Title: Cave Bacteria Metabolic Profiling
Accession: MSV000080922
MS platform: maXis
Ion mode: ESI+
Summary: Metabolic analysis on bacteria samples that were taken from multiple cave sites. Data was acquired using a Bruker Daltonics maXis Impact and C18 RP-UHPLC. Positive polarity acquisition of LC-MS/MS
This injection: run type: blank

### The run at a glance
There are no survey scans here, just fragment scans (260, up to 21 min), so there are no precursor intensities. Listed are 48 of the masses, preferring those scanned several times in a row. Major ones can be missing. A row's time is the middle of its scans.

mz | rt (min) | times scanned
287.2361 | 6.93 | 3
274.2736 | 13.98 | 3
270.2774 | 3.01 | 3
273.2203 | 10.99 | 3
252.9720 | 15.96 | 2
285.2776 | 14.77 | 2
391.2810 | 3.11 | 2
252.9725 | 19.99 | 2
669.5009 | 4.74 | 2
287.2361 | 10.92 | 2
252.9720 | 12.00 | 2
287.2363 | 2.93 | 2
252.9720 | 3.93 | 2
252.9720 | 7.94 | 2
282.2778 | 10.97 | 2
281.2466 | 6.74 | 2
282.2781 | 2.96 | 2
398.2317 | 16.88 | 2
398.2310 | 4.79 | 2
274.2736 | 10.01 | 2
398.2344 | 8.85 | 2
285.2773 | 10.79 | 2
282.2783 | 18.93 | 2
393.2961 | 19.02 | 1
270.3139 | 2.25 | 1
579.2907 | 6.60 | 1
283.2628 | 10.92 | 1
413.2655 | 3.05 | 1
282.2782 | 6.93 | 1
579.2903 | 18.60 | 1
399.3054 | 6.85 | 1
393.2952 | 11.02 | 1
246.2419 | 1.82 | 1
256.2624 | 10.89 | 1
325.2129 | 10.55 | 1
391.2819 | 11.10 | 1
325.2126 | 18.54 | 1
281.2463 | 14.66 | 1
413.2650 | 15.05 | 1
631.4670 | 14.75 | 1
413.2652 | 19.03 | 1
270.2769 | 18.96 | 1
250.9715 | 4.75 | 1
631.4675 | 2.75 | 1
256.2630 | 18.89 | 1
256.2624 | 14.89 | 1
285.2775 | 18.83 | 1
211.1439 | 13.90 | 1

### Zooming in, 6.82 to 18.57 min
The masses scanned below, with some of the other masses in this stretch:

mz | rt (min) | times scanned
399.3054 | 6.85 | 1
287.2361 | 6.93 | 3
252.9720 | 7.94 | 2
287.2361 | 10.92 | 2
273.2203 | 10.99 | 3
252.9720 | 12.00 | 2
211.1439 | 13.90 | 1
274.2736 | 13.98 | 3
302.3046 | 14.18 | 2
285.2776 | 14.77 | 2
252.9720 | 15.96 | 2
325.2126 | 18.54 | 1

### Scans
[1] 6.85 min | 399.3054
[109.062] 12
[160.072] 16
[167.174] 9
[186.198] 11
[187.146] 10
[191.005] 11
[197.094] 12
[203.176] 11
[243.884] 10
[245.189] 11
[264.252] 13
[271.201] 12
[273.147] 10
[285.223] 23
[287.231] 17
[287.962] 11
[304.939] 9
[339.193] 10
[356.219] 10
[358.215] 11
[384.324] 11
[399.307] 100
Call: Tentative composition C28H40Na+. Another ion of the same compound would help confirm this. Much of the strong signal is not assigned to this ion.

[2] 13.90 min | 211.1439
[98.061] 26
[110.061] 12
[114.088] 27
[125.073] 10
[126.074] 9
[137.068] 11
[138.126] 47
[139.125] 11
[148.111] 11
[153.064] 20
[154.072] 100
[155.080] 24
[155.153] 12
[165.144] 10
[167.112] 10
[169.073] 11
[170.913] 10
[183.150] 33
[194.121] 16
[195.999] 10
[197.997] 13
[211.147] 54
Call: Composition C11H19N2O2+; not identified further.

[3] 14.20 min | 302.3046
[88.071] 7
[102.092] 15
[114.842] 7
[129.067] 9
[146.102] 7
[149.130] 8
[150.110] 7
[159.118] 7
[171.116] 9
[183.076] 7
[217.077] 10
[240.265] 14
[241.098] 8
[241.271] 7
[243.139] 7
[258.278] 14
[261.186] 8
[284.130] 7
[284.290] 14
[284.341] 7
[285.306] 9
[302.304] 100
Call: Tentative composition C18H40NO2+.

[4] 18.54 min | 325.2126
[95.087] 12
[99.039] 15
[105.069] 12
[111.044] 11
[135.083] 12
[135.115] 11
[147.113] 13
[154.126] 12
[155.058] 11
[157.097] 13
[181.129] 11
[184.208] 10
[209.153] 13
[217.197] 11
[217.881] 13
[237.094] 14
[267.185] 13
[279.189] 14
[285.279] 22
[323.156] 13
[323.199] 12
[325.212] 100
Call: Small ions: 95.087 C7H11+.

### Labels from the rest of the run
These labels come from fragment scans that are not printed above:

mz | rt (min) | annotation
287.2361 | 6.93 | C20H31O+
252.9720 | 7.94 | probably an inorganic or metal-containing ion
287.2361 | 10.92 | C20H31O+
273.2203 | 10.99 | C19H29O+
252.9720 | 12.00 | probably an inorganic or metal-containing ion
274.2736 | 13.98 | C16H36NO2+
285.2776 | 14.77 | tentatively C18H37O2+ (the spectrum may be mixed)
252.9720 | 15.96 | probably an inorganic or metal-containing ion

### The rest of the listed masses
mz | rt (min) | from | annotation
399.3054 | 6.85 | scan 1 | tentatively C28H40Na+ (the spectrum may be mixed)
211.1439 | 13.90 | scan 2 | probably C11H19N2O2+
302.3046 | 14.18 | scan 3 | tentatively C18H40NO2+
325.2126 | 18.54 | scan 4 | not assigned